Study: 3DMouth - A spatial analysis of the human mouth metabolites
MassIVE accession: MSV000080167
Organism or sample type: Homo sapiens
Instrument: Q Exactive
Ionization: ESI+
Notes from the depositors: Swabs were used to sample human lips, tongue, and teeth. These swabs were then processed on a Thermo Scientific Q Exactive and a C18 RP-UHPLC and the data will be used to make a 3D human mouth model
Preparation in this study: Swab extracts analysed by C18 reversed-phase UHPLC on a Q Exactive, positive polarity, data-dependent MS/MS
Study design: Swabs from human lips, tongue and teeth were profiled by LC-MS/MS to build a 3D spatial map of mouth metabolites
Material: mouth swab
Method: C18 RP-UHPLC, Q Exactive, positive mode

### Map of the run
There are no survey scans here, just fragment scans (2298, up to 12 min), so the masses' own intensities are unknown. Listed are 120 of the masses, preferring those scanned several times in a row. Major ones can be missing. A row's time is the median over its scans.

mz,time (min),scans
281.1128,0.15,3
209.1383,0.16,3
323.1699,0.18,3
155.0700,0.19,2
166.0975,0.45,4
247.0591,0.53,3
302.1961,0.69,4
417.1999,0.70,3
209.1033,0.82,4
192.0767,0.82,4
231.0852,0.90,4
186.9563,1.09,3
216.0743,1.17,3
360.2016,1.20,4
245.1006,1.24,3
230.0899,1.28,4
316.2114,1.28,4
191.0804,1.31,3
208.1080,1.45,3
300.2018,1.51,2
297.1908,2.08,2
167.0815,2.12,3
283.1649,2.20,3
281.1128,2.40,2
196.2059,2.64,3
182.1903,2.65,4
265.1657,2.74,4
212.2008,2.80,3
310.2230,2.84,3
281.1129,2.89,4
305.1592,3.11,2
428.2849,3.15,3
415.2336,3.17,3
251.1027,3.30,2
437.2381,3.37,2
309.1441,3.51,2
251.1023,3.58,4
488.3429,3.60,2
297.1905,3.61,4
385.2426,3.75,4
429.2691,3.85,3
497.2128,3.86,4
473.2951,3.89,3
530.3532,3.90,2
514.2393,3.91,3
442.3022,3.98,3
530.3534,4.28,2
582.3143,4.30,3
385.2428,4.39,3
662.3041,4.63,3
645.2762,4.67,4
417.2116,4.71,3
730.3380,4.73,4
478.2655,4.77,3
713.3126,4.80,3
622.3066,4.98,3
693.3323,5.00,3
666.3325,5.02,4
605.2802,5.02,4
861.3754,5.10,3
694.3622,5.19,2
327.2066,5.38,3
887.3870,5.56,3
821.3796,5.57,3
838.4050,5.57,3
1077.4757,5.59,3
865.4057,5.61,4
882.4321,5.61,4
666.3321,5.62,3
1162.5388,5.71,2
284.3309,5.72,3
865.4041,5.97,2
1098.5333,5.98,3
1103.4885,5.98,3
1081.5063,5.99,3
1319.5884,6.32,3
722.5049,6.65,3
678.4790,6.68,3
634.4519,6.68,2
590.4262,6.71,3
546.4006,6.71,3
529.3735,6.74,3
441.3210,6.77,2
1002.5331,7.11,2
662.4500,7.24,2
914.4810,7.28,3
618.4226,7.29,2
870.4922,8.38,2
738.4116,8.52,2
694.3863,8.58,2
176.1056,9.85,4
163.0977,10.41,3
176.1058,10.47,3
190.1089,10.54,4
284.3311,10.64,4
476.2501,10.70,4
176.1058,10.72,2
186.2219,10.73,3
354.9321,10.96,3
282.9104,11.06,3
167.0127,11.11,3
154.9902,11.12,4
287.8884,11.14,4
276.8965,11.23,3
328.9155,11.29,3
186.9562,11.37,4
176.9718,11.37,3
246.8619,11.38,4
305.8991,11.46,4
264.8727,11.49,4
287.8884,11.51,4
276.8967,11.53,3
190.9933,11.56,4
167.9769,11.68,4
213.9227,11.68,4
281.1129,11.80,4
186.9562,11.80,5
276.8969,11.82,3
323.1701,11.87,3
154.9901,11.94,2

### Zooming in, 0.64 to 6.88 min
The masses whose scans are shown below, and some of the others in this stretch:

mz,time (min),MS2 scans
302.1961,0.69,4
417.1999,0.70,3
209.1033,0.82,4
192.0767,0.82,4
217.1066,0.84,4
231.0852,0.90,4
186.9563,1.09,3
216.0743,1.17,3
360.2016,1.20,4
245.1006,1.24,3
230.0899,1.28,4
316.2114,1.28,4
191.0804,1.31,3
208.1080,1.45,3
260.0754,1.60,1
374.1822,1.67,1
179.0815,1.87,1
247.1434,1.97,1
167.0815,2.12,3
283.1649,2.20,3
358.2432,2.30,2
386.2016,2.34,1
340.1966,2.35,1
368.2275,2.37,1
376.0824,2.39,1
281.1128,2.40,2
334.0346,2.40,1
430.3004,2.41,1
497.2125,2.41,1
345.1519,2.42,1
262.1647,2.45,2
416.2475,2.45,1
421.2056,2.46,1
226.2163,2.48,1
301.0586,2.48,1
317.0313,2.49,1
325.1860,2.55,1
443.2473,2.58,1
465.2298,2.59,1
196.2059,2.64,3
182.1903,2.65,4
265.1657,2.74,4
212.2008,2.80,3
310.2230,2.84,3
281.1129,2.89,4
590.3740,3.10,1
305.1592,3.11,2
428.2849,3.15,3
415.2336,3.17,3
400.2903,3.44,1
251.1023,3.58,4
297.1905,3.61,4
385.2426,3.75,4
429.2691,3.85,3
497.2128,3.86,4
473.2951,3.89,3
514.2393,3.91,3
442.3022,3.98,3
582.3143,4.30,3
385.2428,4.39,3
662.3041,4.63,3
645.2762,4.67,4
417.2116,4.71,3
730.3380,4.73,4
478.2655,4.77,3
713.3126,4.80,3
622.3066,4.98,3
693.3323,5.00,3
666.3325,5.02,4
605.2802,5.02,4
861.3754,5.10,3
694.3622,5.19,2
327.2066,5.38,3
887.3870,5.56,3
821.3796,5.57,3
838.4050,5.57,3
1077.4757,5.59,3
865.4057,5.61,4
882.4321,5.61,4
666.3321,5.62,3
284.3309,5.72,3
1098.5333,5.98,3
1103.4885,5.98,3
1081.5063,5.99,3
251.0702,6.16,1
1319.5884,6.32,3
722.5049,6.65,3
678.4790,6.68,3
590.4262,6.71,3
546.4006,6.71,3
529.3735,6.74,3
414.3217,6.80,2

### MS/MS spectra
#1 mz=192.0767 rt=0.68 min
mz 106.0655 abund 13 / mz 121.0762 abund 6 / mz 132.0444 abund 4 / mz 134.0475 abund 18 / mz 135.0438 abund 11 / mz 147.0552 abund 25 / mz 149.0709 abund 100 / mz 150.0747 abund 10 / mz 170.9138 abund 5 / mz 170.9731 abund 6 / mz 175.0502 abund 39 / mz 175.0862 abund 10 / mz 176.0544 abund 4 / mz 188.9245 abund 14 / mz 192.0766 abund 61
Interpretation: Ion formula C9H10N3O2+; adduct and structure open. Confidence 1.00.
Assigned peaks:
106.0655 C7H8N+ (loss of C2H2N2O2)
121.0762 C7H9N2+ (loss of C2HNO2)
132.0444 C8H6NO+ (loss of CH4N2O)
135.0438 C8H7O2+ (loss of CH3N3)
147.0552 C8H7N2O+ (loss of CH3NO)
149.0709 C8H9N2O+ (loss of HNCO)
175.0502 C9H7N2O2+ (loss of NH3)
192.0766 C9H10N3O2+ (precursor)

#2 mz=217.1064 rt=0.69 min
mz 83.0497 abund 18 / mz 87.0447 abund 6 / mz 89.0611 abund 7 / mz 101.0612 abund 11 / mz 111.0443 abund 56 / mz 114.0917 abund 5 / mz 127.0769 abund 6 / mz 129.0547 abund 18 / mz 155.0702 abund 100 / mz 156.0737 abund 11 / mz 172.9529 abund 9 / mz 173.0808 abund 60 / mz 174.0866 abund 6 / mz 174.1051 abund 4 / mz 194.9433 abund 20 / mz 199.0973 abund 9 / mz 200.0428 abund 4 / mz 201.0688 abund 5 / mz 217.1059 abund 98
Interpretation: Ion formula C10H17O5+; adduct and structure open. Confidence 0.99.
Assigned peaks:
83.0497 C5H7O+
87.0447 C4H7O2+
89.0611 C4H9O2+
101.0612 C5H9O2+
111.0443 C6H7O2+
127.0769 C7H11O2+ (loss of C3H6O3)
129.0547 C6H9O3+ (loss of C4H8O2)
199.0973 C10H15O4+ (loss of H2O)
217.1059 C10H17O5+ (precursor)

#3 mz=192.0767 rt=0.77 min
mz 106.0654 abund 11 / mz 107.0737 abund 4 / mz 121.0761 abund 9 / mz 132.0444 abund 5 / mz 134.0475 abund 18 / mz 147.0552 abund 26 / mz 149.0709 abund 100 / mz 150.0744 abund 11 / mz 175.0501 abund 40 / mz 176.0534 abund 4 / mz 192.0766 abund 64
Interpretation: Ion formula C9H10N3O2+; adduct and structure open. Confidence 1.00.
Assigned peaks:
106.0654 C7H8N+ (loss of C2H2N2O2)
121.0761 C7H9N2+ (loss of C2HNO2)
132.0444 C8H6NO+ (loss of CH4N2O)
147.0552 C8H7N2O+ (loss of CH3NO)
149.0709 C8H9N2O+ (loss of HNCO)
175.0501 C9H7N2O2+ (loss of NH3)
192.0766 C9H10N3O2+ (precursor)

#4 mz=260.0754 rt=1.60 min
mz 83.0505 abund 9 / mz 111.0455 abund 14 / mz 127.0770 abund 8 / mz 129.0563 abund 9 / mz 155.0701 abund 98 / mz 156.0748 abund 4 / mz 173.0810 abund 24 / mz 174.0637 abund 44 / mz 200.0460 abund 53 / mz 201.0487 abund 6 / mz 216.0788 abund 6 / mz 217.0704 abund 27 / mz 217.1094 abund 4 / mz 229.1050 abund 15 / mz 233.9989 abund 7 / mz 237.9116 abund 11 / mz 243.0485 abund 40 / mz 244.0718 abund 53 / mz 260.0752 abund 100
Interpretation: Likely formula C9H11N5O3 ([M+Na]+, ion C9H11N5NaO3+). Another ion of the same compound would help confirm this. Confidence 0.91.
Assigned peaks:
83.0505 C5H7O+
111.0455 C6H7O2+
129.0563 C6H9O3+
217.0704 C8H10N4NaO2+ (loss of HNCO)
243.0485 C9H8N4NaO3+ (loss of NH3)
260.0752 C9H11N5NaO3+ (precursor)

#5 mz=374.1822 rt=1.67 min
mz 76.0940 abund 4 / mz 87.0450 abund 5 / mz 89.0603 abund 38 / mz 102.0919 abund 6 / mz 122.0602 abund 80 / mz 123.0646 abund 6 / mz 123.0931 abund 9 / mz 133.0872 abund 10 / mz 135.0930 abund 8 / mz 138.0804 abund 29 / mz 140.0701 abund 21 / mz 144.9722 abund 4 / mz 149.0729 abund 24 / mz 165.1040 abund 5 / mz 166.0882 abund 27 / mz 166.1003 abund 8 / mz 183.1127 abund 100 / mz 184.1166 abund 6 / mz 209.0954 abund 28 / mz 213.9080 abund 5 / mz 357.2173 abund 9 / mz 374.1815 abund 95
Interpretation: Fragments with one fitting formula: 123.0931 C7H11N2+, 89.0603 C4H9O2+, 87.0450 C4H7O2+. Formula candidates: C18H24N5O4+ 0.19. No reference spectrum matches.

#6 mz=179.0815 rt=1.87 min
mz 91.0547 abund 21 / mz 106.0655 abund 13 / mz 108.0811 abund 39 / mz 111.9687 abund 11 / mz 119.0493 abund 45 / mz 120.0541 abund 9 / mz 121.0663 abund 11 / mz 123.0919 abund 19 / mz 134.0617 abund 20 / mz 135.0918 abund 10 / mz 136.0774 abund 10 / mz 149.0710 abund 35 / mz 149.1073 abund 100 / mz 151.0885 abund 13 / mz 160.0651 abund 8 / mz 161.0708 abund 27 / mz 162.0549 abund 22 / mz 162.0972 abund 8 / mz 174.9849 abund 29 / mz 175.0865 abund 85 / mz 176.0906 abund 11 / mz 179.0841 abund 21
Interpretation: Ion formula C9H11N2O2+; adduct and structure open. Confidence 0.99.
Assigned peaks:
91.0547 C7H7+ (loss of C2H4N2O2)
106.0655 C7H8N+ (loss of C2H3NO2)
108.0811 C7H10N+ (loss of C2HNO2)
119.0493 C8H7O+ (loss of CH4N2O)
121.0663 C8H9O+ (loss of CH2N2O)
123.0919 C7H11N2+ (loss of C2O2)
134.0617 C8H8NO+ (loss of CH3NO)
135.0918 C8H11N2+ (loss of CO2)
136.0774 C8H10NO+ (loss of HNCO)
149.0710 C8H9N2O+ (loss of CH2O)
151.0885 C8H11N2O+ (loss of CO)
161.0708 C9H9N2O+ (loss of H2O)
162.0549 C9H8NO2+ (loss of NH3)
179.0841 C9H11N2O2+ (precursor)

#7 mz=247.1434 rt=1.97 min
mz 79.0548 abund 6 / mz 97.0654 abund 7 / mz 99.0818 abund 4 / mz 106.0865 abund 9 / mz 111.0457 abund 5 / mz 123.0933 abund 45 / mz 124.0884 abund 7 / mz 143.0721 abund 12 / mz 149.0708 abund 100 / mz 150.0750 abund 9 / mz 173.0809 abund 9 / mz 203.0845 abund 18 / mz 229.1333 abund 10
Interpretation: Best ion formula, uncertain: C14H19N2O2+. Confidence 0.65.
Assigned peaks:
79.0548 C6H7+
97.0654 C6H9O+
99.0818 C6H11O+
106.0865 C4H12NO2+
111.0457 C6H7O2+
123.0933 C7H11N2+
149.0708 C8H9N2O+ (loss of C6H10O)
229.1333 C14H17N2O+ (loss of H2O)

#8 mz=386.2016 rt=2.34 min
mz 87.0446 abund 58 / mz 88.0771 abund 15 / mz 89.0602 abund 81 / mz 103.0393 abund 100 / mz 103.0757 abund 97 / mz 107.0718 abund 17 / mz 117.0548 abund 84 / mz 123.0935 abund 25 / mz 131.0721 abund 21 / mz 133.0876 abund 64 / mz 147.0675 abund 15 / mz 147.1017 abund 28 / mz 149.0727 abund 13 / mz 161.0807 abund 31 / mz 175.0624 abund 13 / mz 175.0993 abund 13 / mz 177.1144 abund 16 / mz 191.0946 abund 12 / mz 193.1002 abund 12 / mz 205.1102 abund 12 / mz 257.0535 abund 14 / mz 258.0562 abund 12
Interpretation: Best ion formula, uncertain: C15H32NO10+. Confidence 0.67.
Assigned peaks:
87.0446 C4H7O2+
89.0602 C4H9O2+
103.0393 C4H7O3+
103.0757 C5H11O2+
107.0718 C4H11O3+
117.0548 C5H9O3+
131.0721 C6H11O3+
147.1017 C7H15O3+
161.0807 C7H13O4+
257.0535 C7H13O10+

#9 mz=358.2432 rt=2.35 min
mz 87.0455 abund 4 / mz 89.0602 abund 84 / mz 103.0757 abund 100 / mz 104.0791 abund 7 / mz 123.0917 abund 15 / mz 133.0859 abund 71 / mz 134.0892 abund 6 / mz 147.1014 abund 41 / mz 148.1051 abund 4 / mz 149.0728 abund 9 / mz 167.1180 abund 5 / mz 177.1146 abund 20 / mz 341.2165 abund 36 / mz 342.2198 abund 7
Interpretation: Likely COCCOCCOCCOCCOCCOCCOCCO (C15H32O8, [M+NH4]+). Confidence 0.76.
Assigned peaks:
87.0455 C4H7O2+
89.0602 C4H9O2+
103.0757 C5H11O2+ (piece *CCOCCOC)
147.1014 C7H15O3+ (piece *CCOCCOCCOC)
341.2165 C15H33O8+ (loss of NH3)
Candidates for C15H32O8 [M+NH4]+, with the chance of each:
COCCOCCOCCOCCOCCOCCOCCO (0.76)
other (0.24)

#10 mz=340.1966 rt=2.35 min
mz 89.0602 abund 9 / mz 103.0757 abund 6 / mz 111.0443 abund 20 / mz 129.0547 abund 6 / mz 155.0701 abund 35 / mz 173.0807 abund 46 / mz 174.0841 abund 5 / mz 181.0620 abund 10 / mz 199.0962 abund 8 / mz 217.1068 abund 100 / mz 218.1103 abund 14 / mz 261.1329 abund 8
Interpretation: Likely formula C14H26O8 ([M+NH4]+, ion C14H30NO8+). Much of the strong signal is not assigned to this ion.

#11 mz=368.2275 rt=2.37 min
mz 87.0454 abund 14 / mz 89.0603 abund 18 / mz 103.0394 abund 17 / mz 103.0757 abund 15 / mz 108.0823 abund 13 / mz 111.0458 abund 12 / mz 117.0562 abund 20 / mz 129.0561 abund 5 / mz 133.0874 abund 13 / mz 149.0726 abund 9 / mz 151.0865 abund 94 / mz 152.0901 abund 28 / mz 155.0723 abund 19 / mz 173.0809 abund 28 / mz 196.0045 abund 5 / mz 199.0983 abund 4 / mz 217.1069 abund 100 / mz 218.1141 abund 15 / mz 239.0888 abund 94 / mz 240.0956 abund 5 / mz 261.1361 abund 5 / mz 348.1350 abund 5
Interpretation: Fragments with one fitting formula: 111.0458 C6H7O2+, 108.0823 C7H10N+, 103.0394 C4H7O3+, 89.0603 C4H9O2+, 87.0454 C4H7O2+. Formula: undetermined. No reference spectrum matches.

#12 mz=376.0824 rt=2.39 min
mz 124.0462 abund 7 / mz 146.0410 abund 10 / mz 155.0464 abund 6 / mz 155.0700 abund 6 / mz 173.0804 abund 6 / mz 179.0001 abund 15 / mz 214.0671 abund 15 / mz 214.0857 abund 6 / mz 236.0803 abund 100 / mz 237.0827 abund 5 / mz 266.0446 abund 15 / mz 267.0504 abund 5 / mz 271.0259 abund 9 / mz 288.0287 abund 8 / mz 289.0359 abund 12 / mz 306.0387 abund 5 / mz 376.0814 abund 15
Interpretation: Formula candidates: C13H18N3O8S+ 0.19. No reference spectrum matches.

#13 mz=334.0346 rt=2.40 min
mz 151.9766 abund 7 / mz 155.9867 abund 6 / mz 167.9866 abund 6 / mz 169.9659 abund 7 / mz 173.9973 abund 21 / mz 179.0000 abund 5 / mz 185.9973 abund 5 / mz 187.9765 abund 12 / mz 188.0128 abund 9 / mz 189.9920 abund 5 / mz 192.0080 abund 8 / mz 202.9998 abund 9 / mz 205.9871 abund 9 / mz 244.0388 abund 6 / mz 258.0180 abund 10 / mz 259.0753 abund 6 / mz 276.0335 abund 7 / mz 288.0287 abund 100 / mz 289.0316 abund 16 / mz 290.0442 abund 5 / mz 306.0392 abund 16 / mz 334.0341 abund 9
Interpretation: Likely iron adduct ion: FeC11H18O8+. Confidence 0.80.

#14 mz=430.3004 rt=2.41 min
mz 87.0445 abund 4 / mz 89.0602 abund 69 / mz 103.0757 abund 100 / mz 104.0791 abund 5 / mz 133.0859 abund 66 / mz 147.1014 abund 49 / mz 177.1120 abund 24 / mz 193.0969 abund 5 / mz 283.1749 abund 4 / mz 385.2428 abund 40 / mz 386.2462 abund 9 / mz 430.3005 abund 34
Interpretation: Mass differences fit C2H7N to 385.2428. Fragments with one fitting formula: 89.0602 C4H9O2+. Formula: undetermined. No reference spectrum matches.

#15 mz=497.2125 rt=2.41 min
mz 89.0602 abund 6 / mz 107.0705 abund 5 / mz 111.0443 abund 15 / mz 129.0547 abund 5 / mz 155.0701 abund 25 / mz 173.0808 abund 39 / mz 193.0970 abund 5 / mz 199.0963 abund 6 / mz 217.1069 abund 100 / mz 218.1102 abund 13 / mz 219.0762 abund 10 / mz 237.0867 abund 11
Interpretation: Likely magnesium adduct ion: MgC17H37N4O9S+. A better scan would help confirm this. Confidence 0.80.

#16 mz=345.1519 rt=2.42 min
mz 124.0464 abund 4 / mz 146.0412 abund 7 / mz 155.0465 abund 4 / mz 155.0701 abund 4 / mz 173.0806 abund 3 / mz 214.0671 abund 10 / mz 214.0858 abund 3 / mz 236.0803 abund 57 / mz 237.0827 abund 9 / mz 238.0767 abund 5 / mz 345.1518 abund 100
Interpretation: Comes out with scan 10, and the two masses fit one molecule, C14H26O8, as [M+NH4]+ there and [M+Na]+ here. The ion is then C14H26NaO8+.

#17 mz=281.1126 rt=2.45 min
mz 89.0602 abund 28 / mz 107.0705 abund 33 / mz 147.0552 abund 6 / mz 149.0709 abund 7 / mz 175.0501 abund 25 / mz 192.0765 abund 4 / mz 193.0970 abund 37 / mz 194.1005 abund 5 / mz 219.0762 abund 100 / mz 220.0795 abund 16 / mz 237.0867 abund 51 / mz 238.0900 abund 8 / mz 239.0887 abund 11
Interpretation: Fragments with one fitting formula: 107.0705 C4H11O3+, 89.0602 C4H9O2+. Formula candidates: C13H17N2O5+ 0.37. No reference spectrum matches.

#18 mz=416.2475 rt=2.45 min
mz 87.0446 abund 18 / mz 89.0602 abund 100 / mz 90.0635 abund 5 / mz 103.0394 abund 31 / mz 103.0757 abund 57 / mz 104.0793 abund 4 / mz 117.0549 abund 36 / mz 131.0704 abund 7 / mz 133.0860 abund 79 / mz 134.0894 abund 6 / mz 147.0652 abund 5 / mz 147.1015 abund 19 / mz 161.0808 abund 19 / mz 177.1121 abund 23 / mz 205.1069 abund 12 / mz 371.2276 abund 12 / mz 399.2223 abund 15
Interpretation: [M+NH4]+ of C17H34O10; a weak lead is COC(=O)COCCOCCOCCOCCOCCOCCOCCO or something close to it. Confidence 0.50.
Assigned peaks:
87.0446 C4H7O2+
89.0602 C4H9O2+
103.0394 C4H7O3+
103.0757 C5H11O2+
117.0549 C5H9O3+
131.0704 C6H11O3+
147.0652 C6H11O4+
147.1015 C7H15O3+
161.0808 C7H13O4+
177.1121 C8H17O4+
205.1069 C9H17O5+
371.2276 C16H35O9+ (loss of CH3NO)
399.2223 C17H35O10+ (loss of NH3)

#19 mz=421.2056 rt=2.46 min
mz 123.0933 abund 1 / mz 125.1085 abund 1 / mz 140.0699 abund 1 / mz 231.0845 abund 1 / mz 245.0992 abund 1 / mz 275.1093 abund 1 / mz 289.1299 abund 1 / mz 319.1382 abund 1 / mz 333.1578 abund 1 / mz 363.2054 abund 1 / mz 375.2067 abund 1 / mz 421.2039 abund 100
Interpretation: Elutes with scan 18, and the two masses fit one molecule, C17H34O10, as [M+NH4]+ there and [M+Na]+ here. The ion is then C17H34NaO10+.
Assigned peaks:
231.0845 C8H16NaO6+
245.0992 C9H18NaO6+
275.1093 C10H20NaO7+
333.1578 C15H25O8+
363.2054 C17H31O8+
421.2039 C17H34NaO10+ (precursor)

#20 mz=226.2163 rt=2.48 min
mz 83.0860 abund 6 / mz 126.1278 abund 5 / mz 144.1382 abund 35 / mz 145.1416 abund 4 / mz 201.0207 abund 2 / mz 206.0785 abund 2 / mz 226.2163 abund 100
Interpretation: Likely formula C14H27NO ([M+H]+, ion C14H28NO+). Confidence 0.89.
Assigned peaks:
83.0860 C6H11+
126.1278 C8H16N+
144.1382 C8H18NO+ (loss of C6H10)
226.2163 C14H28NO+ (precursor)
Candidates for C14H27NO [M+H]+, with the chance of each:
2-(dicyclohexylamino)ethanol, OCCN(C1CCCCC1)C1CCCCC1 (0.27)
N-cyclohexyloctanamide, CCCCCCCC(=O)NC1CCCCC1 (0.05)
other (0.68)

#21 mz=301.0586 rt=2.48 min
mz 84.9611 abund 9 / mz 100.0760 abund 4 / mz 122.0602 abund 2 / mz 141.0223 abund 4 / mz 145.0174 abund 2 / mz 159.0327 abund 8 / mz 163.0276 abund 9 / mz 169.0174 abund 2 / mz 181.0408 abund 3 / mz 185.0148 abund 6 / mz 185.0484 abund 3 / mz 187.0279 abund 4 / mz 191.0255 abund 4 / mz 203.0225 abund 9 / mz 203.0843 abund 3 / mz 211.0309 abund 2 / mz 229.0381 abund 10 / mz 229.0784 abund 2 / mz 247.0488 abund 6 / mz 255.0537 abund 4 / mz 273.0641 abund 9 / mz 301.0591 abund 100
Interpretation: Likely metal adduct ion. Confidence 0.79.

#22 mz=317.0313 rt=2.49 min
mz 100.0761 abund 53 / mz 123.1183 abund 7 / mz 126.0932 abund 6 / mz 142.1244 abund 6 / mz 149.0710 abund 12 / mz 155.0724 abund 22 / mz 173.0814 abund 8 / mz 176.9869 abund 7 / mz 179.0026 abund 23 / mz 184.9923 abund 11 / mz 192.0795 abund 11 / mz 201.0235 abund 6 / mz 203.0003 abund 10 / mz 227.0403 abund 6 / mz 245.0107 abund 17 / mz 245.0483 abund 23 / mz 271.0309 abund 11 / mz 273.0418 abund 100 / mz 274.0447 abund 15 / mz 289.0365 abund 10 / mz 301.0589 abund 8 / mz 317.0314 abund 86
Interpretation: Mass differences fit CO2 to 273.0418. Formula: undetermined. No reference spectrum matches.

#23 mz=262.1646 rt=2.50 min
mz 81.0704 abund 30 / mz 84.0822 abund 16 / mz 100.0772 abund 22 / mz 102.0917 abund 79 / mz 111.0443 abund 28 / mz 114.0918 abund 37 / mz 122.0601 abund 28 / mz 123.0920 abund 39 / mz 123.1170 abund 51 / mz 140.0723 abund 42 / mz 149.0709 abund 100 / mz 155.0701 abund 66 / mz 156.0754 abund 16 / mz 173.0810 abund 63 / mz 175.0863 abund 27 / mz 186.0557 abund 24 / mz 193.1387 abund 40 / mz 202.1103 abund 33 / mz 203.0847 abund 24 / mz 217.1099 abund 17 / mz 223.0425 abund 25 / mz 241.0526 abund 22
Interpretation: Best ion formula, uncertain: C12H24NO5+. A better scan would help confirm this. Much of the strong signal is not assigned to this ion.

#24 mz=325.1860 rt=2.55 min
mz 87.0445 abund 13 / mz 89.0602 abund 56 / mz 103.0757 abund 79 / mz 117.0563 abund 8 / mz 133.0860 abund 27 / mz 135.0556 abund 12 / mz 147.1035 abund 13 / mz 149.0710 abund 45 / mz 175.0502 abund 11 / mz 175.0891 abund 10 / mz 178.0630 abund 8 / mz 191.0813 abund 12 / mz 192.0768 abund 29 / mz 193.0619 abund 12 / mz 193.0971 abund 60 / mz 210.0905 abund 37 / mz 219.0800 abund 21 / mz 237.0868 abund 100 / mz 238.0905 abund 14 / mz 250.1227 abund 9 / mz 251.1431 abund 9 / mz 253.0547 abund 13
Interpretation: Best ion formula, uncertain: C14H29O8+. Another ion of the same compound would help confirm this. Much of the strong signal is not assigned to this ion.

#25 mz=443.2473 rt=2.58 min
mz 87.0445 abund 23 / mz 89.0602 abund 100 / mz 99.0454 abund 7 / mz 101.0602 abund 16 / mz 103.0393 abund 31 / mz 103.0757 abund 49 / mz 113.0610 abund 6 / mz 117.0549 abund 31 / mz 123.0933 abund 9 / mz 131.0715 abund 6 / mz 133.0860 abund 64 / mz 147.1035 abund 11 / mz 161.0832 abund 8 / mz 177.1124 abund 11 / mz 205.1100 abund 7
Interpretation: Likely formula C19H38O11 ([M+H]+, ion C19H39O11+). Confidence 0.92. Class: Carboxylic acids and derivatives.
Assigned peaks:
87.0445 C4H7O2+
89.0602 C4H9O2+
99.0454 C5H7O2+
101.0602 C5H9O2+
103.0393 C4H7O3+
103.0757 C5H11O2+
113.0610 C6H9O2+
117.0549 C5H9O3+
131.0715 C6H11O3+
147.1035 C7H15O3+
177.1124 C8H17O4+
Candidates for C19H38O11 [M+H]+, with the chance of each:
O=C(O)CCOCCOCCOCCOCCOCCOCCOCCOCCO (0.17)
O=COCCOCCOCCOCCOCCOCCOCCOCCOCCO (in silico) (0.14)
COC(=O)COCCOCCOCCOCCOCCOCCOCCOCCO (0.03)
other (0.66)

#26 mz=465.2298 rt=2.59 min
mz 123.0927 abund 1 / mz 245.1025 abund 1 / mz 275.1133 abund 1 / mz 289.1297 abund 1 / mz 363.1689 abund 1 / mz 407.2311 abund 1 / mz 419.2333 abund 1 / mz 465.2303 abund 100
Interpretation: Comes out with scan 25, and together they fit one molecule, C19H38O11, as [M+H]+ there and [M+Na]+ here. So this ion is probably C19H38NaO11+.
Assigned peaks:
275.1133 C10H20NaO7+
363.1689 C16H27O9+
407.2311 C19H35O9+
465.2303 C19H38NaO11+ (precursor)

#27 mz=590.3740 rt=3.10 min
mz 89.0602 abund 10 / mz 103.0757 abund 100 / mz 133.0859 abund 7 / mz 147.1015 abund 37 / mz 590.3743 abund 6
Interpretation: Fragments with one fitting formula: 89.0602 C4H9O2+. Formula candidates: C33H52NO8+ 0.09. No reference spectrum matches.

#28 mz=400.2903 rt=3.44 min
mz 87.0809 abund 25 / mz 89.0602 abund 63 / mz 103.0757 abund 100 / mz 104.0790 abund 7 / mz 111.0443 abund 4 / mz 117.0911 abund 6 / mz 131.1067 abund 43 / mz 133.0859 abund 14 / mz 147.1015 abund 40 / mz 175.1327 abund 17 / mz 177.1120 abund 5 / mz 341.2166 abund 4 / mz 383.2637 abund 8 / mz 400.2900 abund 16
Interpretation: Likely formula C18H38O8 ([M+NH4]+, ion C18H42NO8+). Confidence 1.00.
Assigned peaks:
87.0809 C5H11O+
89.0602 C4H9O2+
103.0757 C5H11O2+
111.0443 C6H7O2+
117.0911 C6H13O2+
131.1067 C7H15O2+
147.1015 C7H15O3+
175.1327 C9H19O3+
177.1120 C8H17O4+
341.2166 C15H33O8+ (loss of C3H9N)
383.2637 C18H39O8+ (loss of NH3)
400.2900 C18H42NO8+ (precursor)

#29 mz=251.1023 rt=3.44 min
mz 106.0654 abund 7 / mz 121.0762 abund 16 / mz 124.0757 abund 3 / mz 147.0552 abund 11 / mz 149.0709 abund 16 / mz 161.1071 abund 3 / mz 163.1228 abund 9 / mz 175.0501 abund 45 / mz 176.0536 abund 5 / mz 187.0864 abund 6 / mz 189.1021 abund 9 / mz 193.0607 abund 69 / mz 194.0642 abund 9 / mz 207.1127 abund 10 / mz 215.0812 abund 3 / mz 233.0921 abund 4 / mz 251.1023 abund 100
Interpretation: Ion formula C12H15N2O4+; adduct and structure open. Confidence 1.00.
Assigned peaks:
106.0654 C7H8N+
121.0762 C7H9N2+
124.0757 C7H10NO+
147.0552 C8H7N2O+
149.0709 C8H9N2O+
161.1071 C10H13N2+ (loss of C2H2O4)
163.1228 C10H15N2+ (loss of C2O4)
175.0501 C9H7N2O2+ (loss of C3H8O2)
187.0864 C11H11N2O+ (loss of CH2O2 + H2O)
189.1021 C11H13N2O+ (loss of CH2O3)
193.0607 C9H9N2O3+ (loss of C3H6O)
207.1127 C11H15N2O2+ (loss of CO2)
215.0812 C12H11N2O2+ (loss of 2 H2O)
233.0921 C12H13N2O3+ (loss of H2O)
251.1023 C12H15N2O4+ (precursor)

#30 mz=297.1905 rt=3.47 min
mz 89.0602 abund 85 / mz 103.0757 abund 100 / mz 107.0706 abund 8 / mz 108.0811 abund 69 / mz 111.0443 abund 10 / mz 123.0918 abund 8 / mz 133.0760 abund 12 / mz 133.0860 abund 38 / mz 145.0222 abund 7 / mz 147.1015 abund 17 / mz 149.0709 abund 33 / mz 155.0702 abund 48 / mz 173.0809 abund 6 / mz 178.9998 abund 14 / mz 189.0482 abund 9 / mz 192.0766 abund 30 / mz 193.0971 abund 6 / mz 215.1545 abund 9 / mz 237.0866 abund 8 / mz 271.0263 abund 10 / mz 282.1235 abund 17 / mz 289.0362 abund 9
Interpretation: Likely formula C13H28O7 ([M+H]+, ion C13H29O7+). Confidence 1.00.
Assigned peaks:
89.0602 C4H9O2+
103.0757 C5H11O2+
107.0706 C4H11O3+
111.0443 C6H7O2+
147.1015 C7H15O3+
Candidates for C13H28O7 [M+H]+, with the chance of each:
hexaethylene glycol monomethyl ether, COCCOCCOCCOCCOCCOCCO (0.44)
other (0.56)

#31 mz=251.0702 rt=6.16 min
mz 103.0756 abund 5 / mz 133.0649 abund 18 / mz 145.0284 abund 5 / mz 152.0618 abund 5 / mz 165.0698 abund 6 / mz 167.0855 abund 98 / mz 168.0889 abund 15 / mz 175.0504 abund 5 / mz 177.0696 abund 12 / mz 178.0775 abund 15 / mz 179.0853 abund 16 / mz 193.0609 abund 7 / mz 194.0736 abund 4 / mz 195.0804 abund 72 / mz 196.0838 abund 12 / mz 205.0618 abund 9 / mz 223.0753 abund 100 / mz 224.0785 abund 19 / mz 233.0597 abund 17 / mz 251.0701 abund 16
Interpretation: Ion formula C16H11O3+; adduct and structure open. Confidence 1.00.
Assigned peaks:
145.0284 C9H5O2+
165.0698 C13H9+ (loss of C3H2O3)
167.0855 C13H11+ (loss of C3O3)
177.0696 C14H9+ (loss of C2H2O3)
179.0853 C14H11+ (loss of C2O3)
195.0804 C14H11O+ (loss of C2O2)
223.0753 C15H11O2+ (loss of CO)
233.0597 C16H9O2+ (loss of H2O)
251.0701 C16H11O3+ (precursor)

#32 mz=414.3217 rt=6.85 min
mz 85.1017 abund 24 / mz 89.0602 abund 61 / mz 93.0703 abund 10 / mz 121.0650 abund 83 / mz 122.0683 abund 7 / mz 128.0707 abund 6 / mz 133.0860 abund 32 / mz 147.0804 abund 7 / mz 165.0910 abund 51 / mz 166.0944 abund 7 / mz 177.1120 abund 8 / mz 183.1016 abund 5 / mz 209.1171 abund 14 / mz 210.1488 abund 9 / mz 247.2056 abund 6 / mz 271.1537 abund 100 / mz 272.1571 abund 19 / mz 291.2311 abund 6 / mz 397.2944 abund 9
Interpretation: Ion formula C23H44NO5+; adduct and structure open. Confidence 1.00.
Assigned peaks:
85.1017 C6H13+
93.0703 C7H9+
121.0650 C8H9O+
147.0804 C10H11O+
165.0910 C10H13O2+
183.1016 C10H15O3+
209.1171 C12H17O3+
210.1488 C12H20NO2+
271.1537 C14H23O5+
397.2944 C23H41O5+ (loss of NH3)

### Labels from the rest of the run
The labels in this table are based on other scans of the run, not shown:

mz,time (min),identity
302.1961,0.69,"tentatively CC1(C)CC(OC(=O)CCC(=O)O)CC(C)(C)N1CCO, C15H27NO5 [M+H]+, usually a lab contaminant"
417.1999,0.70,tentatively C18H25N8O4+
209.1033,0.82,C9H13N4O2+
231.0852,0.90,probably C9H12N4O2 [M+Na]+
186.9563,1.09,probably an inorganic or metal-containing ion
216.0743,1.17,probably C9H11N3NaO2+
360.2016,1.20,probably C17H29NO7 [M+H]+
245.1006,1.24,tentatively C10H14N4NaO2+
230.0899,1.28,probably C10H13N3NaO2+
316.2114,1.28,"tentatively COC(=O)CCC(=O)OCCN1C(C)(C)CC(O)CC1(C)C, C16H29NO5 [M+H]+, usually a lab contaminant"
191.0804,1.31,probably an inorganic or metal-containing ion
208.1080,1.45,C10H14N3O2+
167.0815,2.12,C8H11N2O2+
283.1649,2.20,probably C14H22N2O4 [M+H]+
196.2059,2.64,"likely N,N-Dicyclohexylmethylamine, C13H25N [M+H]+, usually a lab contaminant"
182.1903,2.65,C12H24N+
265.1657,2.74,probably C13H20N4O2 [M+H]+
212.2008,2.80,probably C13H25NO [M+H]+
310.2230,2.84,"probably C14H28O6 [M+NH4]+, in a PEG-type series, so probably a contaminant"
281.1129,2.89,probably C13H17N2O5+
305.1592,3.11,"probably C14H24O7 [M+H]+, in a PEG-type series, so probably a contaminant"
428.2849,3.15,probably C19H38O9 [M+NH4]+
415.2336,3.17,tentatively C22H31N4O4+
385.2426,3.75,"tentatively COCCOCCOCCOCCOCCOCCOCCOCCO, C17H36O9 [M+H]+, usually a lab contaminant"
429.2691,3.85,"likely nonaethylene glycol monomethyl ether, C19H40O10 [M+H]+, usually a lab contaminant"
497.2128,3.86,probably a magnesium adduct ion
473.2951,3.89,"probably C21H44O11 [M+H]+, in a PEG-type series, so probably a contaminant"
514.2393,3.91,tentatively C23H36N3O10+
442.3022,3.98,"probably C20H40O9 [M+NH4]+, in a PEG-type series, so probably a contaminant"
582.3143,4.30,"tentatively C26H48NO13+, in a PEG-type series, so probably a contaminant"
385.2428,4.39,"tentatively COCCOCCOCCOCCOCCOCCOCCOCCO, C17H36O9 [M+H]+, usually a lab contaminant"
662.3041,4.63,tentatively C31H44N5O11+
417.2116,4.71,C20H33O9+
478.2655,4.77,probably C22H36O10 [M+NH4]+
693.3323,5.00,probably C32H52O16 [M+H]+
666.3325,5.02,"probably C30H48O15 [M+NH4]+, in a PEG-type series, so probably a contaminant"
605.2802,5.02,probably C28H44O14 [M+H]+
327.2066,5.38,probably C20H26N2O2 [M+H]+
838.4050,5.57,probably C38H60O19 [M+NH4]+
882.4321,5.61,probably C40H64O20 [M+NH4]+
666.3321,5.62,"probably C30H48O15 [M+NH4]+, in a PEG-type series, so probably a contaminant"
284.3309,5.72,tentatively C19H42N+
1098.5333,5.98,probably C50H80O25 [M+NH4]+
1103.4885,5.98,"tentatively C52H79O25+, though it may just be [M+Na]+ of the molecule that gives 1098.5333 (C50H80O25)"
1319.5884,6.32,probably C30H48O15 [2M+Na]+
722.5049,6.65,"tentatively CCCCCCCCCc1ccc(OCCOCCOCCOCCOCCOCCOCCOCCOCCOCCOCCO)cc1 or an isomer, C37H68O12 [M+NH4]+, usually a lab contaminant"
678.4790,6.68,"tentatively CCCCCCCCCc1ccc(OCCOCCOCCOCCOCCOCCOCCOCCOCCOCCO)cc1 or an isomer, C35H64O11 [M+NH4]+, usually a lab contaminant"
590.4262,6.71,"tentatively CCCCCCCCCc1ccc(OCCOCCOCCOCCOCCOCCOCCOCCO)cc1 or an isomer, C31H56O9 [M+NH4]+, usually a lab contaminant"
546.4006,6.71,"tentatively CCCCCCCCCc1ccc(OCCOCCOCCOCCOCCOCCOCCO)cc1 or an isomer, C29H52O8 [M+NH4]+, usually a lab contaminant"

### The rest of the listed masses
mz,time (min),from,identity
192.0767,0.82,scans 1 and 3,C9H10N3O2+
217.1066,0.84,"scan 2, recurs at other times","C10H17O5+ (perhaps background, or a peak's tail)"
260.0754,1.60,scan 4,probably C9H11N5O3 [M+Na]+
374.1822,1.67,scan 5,unknown
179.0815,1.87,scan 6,C9H11N2O2+
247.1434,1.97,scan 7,tentatively C14H19N2O2+
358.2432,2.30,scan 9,"likely COCCOCCOCCOCCOCCOCCOCCO, C15H32O8 [M+NH4]+, usually a lab contaminant"
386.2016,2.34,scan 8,tentatively C15H32NO10+
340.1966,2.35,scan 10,probably C14H26O8 [M+NH4]+ (the spectrum may be mixed)
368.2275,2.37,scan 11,unknown
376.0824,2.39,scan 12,unknown
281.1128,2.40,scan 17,unknown
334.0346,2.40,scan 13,probably an iron adduct ion
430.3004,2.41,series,"probably a PEG-type polymer or detergent, in a series 44.026 Da apart in neutral mass"
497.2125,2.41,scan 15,probably a magnesium adduct ion
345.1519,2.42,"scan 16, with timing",probably [M+Na]+ of the molecule that gives 340.1966 (C14H26O8)
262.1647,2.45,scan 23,tentatively C12H24NO5+ (the spectrum may be mixed)
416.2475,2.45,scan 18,"tentatively COC(=O)COCCOCCOCCOCCOCCOCCOCCO or an isomer, C17H34O10 [M+NH4]+, usually a lab contaminant"
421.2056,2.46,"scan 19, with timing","probably [M+Na]+ of the molecule that gives 416.2475 (tentatively COC(=O)COCCOCCOCCOCCOCCOCCOCCO or an isomer), usually a lab contaminant"
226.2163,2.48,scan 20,probably C14H27NO [M+H]+
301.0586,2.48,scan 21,probably a metal adduct ion
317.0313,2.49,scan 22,unknown
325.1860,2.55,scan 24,"tentatively C14H29O8+ (the spectrum may be mixed), in a PEG-type series, so probably a contaminant"
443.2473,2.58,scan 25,probably C19H38O11 [M+H]+
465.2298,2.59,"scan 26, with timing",probably [M+Na]+ of the molecule that gives 443.2473 (C19H38O11)
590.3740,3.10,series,"probably a PEG-type polymer or detergent, in a series 44.026 Da apart in neutral mass"
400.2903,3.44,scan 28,"probably C18H38O8 [M+NH4]+, in a PEG-type series, so probably a contaminant"
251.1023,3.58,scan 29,C12H15N2O4+
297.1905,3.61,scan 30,probably C13H28O7 [M+H]+
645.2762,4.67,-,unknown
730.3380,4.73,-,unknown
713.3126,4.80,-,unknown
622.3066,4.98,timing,probably [M+NH4]+ of the molecule that gives 605.2802 (C28H44O14)
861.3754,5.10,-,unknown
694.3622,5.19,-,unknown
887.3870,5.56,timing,probably [M+Na]+ of the molecule that gives 882.4321 (C40H64O20)
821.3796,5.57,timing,probably [M+H]+ of the molecule that gives 838.4050 (C38H60O19)
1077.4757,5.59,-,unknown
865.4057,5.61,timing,probably [M+H]+ of the molecule that gives 882.4321 (C40H64O20)
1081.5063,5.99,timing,probably [M+H]+ of the molecule that gives 1098.5333 (C50H80O25)
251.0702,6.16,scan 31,C16H11O3+
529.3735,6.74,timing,"probably [M+H]+ of the molecule that gives 546.4006 (tentatively CCCCCCCCCc1ccc(OCCOCCOCCOCCOCCOCCOCCO)cc1 or an isomer), usually a lab contaminant"
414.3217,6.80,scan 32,"C23H44NO5+, in a PEG-type series, so probably a contaminant"

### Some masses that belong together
- At 2.35 min, 2 masses probably come from one molecule, C14H26O8: 340.1966 [M+NH4]+ and 345.1519 [M+Na]+.
- At 2.45 min, 2 masses probably come from one molecule, tentatively COC(=O)COCCOCCOCCOCCOCCOCCOCCO or an isomer (C17H34O10), usually a lab contaminant: 416.2475 [M+NH4]+ and 421.2056 [M+Na]+.
- At 2.58 min, 2 masses probably come from one molecule, C19H38O11: 443.2473 [M+H]+ and 465.2298 [M+Na]+.
- At 5.02 min, 2 masses probably come from one molecule, C28H44O14: 605.2802 [M+H]+ and 622.3066 [M+NH4]+.
- At 5.57 min, 2 masses probably come from one molecule, C38H60O19: 838.4050 [M+NH4]+ and 821.3796 [M+H]+.
- At 5.61 min, 3 masses probably come from one molecule, C40H64O20: 882.4321 [M+NH4]+, 865.4057 [M+H]+ and 887.3870 [M+Na]+.
- At 5.98 min, 2 masses probably come from one molecule, C50H80O25: 1098.5333 [M+NH4]+ and 1081.5063 [M+H]+.
- At 6.71 min, 2 masses probably come from one molecule, tentatively CCCCCCCCCc1ccc(OCCOCCOCCOCCOCCOCCOCCO)cc1 or an isomer (C29H52O8), usually a lab contaminant: 546.4006 [M+NH4]+ and 529.3735 [M+H]+.